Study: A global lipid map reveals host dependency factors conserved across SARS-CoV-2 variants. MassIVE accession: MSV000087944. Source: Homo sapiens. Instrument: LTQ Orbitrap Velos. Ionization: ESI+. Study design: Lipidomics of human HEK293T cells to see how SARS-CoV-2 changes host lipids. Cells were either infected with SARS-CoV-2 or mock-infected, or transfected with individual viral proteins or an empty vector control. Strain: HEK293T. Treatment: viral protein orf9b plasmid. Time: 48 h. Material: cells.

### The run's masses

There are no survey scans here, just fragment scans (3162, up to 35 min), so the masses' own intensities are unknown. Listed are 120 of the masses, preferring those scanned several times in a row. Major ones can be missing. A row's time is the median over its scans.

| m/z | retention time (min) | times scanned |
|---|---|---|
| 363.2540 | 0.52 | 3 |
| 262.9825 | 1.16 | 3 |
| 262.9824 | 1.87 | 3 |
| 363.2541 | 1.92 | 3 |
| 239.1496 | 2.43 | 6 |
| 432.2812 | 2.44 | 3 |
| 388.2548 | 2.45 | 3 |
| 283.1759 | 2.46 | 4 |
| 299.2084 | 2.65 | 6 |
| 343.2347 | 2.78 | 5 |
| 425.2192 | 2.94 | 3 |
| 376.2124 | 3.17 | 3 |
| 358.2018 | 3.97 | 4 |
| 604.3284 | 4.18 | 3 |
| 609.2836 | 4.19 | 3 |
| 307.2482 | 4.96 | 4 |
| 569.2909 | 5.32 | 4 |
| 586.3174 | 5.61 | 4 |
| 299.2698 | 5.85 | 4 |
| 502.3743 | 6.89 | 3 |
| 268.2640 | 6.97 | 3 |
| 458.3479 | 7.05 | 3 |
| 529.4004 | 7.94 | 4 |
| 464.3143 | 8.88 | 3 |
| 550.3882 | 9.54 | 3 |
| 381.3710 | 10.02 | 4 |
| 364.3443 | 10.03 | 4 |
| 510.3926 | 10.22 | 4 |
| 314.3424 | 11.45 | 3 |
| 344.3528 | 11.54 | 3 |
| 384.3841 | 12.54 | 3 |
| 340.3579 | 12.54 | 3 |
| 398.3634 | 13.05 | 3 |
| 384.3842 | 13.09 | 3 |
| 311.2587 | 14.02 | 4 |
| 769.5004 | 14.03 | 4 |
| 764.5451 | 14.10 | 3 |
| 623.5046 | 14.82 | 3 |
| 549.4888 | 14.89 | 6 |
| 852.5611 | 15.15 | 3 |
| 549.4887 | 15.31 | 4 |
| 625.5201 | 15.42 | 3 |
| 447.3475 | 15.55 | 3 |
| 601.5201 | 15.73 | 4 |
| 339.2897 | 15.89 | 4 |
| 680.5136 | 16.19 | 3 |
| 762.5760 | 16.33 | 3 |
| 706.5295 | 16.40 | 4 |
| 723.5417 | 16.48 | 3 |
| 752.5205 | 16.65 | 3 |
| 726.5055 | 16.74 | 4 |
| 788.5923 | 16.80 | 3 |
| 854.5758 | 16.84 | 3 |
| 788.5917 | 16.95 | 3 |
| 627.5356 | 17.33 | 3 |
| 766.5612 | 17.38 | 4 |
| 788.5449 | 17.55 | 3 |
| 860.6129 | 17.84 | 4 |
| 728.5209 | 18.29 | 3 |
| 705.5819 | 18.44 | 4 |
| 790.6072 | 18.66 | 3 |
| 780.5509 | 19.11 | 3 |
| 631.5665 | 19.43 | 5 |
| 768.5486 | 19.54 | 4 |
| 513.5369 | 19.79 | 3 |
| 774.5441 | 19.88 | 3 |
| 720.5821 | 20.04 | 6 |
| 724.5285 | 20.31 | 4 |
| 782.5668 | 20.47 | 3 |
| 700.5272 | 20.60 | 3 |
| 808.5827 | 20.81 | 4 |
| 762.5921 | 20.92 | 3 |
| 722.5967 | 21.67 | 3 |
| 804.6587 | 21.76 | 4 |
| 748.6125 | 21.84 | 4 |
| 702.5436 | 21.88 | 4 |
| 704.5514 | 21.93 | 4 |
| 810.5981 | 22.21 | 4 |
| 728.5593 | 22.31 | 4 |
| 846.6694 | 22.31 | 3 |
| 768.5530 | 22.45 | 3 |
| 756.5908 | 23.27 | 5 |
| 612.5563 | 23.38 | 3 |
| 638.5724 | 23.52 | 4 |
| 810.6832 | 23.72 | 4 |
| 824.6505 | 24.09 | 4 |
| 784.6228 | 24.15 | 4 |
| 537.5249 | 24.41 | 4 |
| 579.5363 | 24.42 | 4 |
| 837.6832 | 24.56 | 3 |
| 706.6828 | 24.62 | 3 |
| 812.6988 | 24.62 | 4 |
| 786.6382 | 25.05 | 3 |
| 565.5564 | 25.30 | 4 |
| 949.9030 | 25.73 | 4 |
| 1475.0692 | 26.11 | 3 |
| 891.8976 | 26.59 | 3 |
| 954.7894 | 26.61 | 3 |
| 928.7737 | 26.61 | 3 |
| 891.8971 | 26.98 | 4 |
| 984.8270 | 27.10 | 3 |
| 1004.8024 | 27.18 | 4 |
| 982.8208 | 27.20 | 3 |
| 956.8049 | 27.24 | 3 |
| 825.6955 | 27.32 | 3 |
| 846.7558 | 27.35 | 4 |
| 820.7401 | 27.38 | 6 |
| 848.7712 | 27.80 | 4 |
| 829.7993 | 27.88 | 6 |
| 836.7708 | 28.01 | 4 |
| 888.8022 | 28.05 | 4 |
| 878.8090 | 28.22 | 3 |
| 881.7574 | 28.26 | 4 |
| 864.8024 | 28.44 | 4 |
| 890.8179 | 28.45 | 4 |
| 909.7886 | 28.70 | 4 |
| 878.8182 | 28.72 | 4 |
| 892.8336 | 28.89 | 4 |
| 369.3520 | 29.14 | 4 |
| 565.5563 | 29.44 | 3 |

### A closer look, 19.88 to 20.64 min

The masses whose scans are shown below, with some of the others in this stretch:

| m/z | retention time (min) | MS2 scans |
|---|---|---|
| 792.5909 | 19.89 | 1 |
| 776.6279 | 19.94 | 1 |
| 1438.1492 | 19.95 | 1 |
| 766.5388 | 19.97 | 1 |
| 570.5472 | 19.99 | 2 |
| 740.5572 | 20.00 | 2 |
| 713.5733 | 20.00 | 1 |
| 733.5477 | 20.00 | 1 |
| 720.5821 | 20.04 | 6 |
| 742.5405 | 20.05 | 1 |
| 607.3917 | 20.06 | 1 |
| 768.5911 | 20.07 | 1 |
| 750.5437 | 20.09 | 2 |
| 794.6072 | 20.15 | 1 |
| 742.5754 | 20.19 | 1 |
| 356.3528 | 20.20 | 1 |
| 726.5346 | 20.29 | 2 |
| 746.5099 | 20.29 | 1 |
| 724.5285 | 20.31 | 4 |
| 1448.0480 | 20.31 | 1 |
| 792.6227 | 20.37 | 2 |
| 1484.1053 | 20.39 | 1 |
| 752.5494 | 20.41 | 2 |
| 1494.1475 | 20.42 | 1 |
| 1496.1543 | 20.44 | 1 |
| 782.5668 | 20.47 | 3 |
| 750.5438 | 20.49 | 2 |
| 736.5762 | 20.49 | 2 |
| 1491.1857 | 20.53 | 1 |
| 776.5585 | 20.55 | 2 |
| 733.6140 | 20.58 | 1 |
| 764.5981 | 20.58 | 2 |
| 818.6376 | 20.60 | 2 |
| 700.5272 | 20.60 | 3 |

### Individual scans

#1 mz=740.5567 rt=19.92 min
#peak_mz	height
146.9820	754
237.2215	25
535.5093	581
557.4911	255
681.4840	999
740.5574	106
Tentatively the lipid PC O-32:1 (C40H80NO7P, [M+Na]+).
Fragment ions:
  740.5574 = C40H80NNaO7P+ (precursor)
  681.4840 = C37H71NaO7P+ loss of C3H9N
  557.4911 = C35H66NaO3+ loss of C5H14NO4P
  535.5093 = C35H67O3+
  146.9820 = C2H5NaO4P+

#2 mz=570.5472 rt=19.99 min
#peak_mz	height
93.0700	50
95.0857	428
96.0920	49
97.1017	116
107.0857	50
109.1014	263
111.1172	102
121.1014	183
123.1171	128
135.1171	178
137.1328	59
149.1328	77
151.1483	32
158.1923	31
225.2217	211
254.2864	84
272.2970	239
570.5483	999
Low-mass fragments fit 151.1483 C11H19+, 149.1328 C11H17+, 137.1328 C10H17+, 135.1171 C10H15+, 123.1171 C9H15+, 121.1014 C9H13+, 111.1172 C8H15+, 109.1014 C8H13+, 107.0857 C8H11+, 97.1017 C7H13+, 95.0857 C7H11+, 93.0700 C7H9+.

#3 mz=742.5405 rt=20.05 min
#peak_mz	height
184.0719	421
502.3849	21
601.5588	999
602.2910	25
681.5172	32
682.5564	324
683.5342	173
Best ion formula, uncertain: C41H77NO8P+. This scan alone may not settle the call.

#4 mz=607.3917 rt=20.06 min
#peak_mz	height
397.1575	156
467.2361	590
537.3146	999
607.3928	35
C38H56O4P+; most likely C38H55O4P as [M+H]+. No structure assigned. Class: Organic phosphoric acids and derivatives.
Ranked candidates for C38H55O4P [M+H]+:
  CCC(C)(C)c1ccc(OP(=O)(Oc2ccccc2)Oc2ccc(C(C)(C)CC)cc2C(C)(C)CC)c(C(C)(C)CC)c1 (in silico), p=0.10
  CCC(C)(C)c1ccc(OP(=O)(Oc2ccc(C(C)(C)CC)cc2)Oc2ccc(C(C)(C)CC)cc2C(C)(C)CC)cc1 (in silico), p=0.06
  something else, p=0.84
Fragment ions:
  607.3928 = C38H56O4P+ (precursor)
  537.3146 = C33H46O4P+ loss of C5H10
  467.2361 = C28H36O4P+ loss of C10H20
  397.1575 = C23H26O4P+

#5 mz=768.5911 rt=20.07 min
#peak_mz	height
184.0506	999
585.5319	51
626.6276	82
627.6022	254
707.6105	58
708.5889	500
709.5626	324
Best ion formula, uncertain: C44H83NO7P+. This scan alone may not settle the call.

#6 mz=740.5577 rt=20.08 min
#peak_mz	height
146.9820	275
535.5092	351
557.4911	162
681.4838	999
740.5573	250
Tentatively the lipid PC O-32:1 (C40H80NO7P, [M+Na]+).
Fragment ions:
  740.5573 = C40H80NNaO7P+ (precursor)
  681.4838 = C37H71NaO7P+ loss of C3H9N
  557.4911 = C35H66NaO3+ loss of C5H14NO4P
  535.5092 = C35H67O3+
  146.9820 = C2H5NaO4P+

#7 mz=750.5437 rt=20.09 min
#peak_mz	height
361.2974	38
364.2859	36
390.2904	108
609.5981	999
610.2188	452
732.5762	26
Composition C43H77NO7P+; not identified further. This scan alone may not settle the call. Some main peaks are unassigned, so the spectrum may be mixed.

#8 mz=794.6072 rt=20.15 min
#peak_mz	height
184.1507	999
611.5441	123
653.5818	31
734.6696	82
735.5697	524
Best ion formula, uncertain: C46H85NO7P+. This scan alone may not settle the call. Some main peaks are unassigned, so the spectrum may be mixed.

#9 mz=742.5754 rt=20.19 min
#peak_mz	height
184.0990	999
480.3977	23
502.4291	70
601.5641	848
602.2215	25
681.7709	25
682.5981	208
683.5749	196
Best ion formula, uncertain: C42H81NO7P+.

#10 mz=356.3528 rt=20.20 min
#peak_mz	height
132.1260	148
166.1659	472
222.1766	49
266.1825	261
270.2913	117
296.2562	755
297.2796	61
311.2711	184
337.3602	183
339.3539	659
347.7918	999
Best ion formula, uncertain: C22H46NO2+. Some main peaks are unassigned, so the spectrum may be mixed.

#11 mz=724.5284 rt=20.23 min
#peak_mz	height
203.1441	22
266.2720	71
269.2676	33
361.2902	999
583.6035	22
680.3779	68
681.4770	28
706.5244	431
Best ion formula, uncertain: C41H75NO7P+. This scan alone may not settle the call.
Fragment ions:
  361.2902 = C27H37+

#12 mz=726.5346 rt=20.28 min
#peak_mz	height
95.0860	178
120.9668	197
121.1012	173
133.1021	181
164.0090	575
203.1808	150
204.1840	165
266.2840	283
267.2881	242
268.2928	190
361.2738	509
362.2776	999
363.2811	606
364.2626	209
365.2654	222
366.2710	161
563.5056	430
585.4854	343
Best ion formula, uncertain: C41H75NO7P+. The selected precursor is its M+2 isotope peak.

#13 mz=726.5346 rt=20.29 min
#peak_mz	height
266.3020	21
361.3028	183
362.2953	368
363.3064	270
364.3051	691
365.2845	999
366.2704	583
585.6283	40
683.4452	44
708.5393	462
Best ion formula, uncertain: C41H75NO7P+. The selected precursor is its M+2 isotope peak.

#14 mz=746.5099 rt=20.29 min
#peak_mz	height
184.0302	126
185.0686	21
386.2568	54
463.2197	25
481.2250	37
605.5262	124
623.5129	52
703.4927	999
Best ion formula, uncertain: C41H74NNaO7P+. This scan alone may not settle the call.

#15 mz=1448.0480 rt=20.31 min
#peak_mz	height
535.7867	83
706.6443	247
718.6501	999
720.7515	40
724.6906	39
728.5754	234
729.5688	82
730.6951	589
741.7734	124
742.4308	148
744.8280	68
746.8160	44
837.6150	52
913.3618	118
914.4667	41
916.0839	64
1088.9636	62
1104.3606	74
Best ion formula, uncertain: C82H149N2O14P2+. This ion alone may not settle the call. Some main peaks are unassigned, so the spectrum may be mixed.

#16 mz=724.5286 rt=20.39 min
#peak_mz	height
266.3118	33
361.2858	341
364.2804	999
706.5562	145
Best ion formula, uncertain: C41H75NO7P+. This scan alone may not settle the call.

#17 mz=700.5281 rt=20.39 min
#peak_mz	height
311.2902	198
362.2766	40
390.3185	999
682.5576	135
Best ion formula, uncertain: C39H75NO7P+. This scan alone may not settle the call.

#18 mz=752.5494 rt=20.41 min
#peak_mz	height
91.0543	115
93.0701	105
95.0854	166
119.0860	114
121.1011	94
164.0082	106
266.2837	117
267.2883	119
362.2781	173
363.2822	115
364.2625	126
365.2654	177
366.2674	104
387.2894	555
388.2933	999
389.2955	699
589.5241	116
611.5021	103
Low-mass fragments fit 121.1011 C9H13+, 119.0860 C9H11+, 95.0854 C7H11+, 93.0701 C7H9+, 91.0543 C7H7+.

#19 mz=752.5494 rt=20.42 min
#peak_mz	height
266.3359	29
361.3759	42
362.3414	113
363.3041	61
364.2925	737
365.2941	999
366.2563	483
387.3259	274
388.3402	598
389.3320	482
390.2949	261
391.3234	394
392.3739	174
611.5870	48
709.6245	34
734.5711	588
Best ion formula, uncertain: C43H77NO7P+. The selected precursor is its M+2 isotope peak.

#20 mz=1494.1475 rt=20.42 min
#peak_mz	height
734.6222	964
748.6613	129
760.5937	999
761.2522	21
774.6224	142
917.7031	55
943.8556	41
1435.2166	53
Best ion formula, uncertain: C80H164N2NaO16P2+. This ion alone may not settle the call. Some main peaks are unassigned, so the spectrum may be mixed.

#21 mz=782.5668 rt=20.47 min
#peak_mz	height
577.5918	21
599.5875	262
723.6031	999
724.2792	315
Best ion formula, uncertain: C42H82NNaO8P+. This scan alone may not settle the call.

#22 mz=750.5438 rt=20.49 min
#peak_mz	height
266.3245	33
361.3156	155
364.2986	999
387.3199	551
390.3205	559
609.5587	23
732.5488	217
Best ion formula, uncertain: C43H77NO7P+.

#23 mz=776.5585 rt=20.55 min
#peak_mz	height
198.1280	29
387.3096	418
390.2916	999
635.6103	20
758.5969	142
Composition C45H79NO7P+; not identified further. This scan alone may not settle the call.

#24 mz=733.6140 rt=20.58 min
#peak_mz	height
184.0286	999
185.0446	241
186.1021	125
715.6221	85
Best ion formula, uncertain: C41H84N2O6P+. The selected precursor is its M+2 isotope peak.

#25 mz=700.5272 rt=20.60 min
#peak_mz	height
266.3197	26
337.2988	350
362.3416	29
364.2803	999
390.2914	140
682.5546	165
Best ion formula, uncertain: C39H75NO7P+. This scan alone may not settle the call.

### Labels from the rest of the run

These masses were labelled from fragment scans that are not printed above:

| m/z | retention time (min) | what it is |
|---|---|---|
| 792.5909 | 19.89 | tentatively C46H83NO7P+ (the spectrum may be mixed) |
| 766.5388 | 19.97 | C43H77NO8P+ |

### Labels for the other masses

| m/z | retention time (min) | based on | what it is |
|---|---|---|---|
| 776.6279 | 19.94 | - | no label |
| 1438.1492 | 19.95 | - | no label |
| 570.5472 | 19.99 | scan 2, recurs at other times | no label (perhaps background, or a peak's tail) |
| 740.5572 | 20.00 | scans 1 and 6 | tentatively PC O-32:1, C40H80NO7P [M+Na]+ |
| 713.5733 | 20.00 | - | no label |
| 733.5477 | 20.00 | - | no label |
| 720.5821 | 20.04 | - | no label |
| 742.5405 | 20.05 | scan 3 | tentatively C41H77NO8P+ |
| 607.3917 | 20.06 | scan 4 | probably C38H55O4P [M+H]+ |
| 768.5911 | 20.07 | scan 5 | tentatively C44H83NO7P+ |
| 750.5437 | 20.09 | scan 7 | probably C43H77NO7P+ (the spectrum may be mixed) |
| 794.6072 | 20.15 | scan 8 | tentatively C46H85NO7P+ (the spectrum may be mixed) |
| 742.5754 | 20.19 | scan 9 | tentatively C42H81NO7P+ |
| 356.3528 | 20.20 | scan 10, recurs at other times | tentatively C22H46NO2+ (the spectrum may be mixed) (perhaps background, or a peak's tail) |
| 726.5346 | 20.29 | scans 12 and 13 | perhaps an isotope peak of C41H75NO7P+ |
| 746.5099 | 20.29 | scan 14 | tentatively C41H74NNaO7P+ |
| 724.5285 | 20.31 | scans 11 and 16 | tentatively C41H75NO7P+ |
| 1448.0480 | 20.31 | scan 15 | tentatively C82H149N2O14P2+ (the spectrum may be mixed) |
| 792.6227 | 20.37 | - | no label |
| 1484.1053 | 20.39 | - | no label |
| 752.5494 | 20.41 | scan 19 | perhaps an isotope peak of C43H77NO7P+ |
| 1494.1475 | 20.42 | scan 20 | tentatively C80H164N2NaO16P2+ (the spectrum may be mixed) |
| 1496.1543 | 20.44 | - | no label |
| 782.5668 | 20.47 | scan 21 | tentatively C42H82NNaO8P+ |
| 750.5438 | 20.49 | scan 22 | tentatively C43H77NO7P+ |
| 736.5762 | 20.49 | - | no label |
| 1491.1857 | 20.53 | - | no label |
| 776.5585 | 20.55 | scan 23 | probably C45H79NO7P+ |
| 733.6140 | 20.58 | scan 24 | perhaps an isotope peak of C41H84N2O6P+ |
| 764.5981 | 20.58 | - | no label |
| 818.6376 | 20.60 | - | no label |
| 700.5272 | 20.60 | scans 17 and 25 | tentatively C39H75NO7P+ |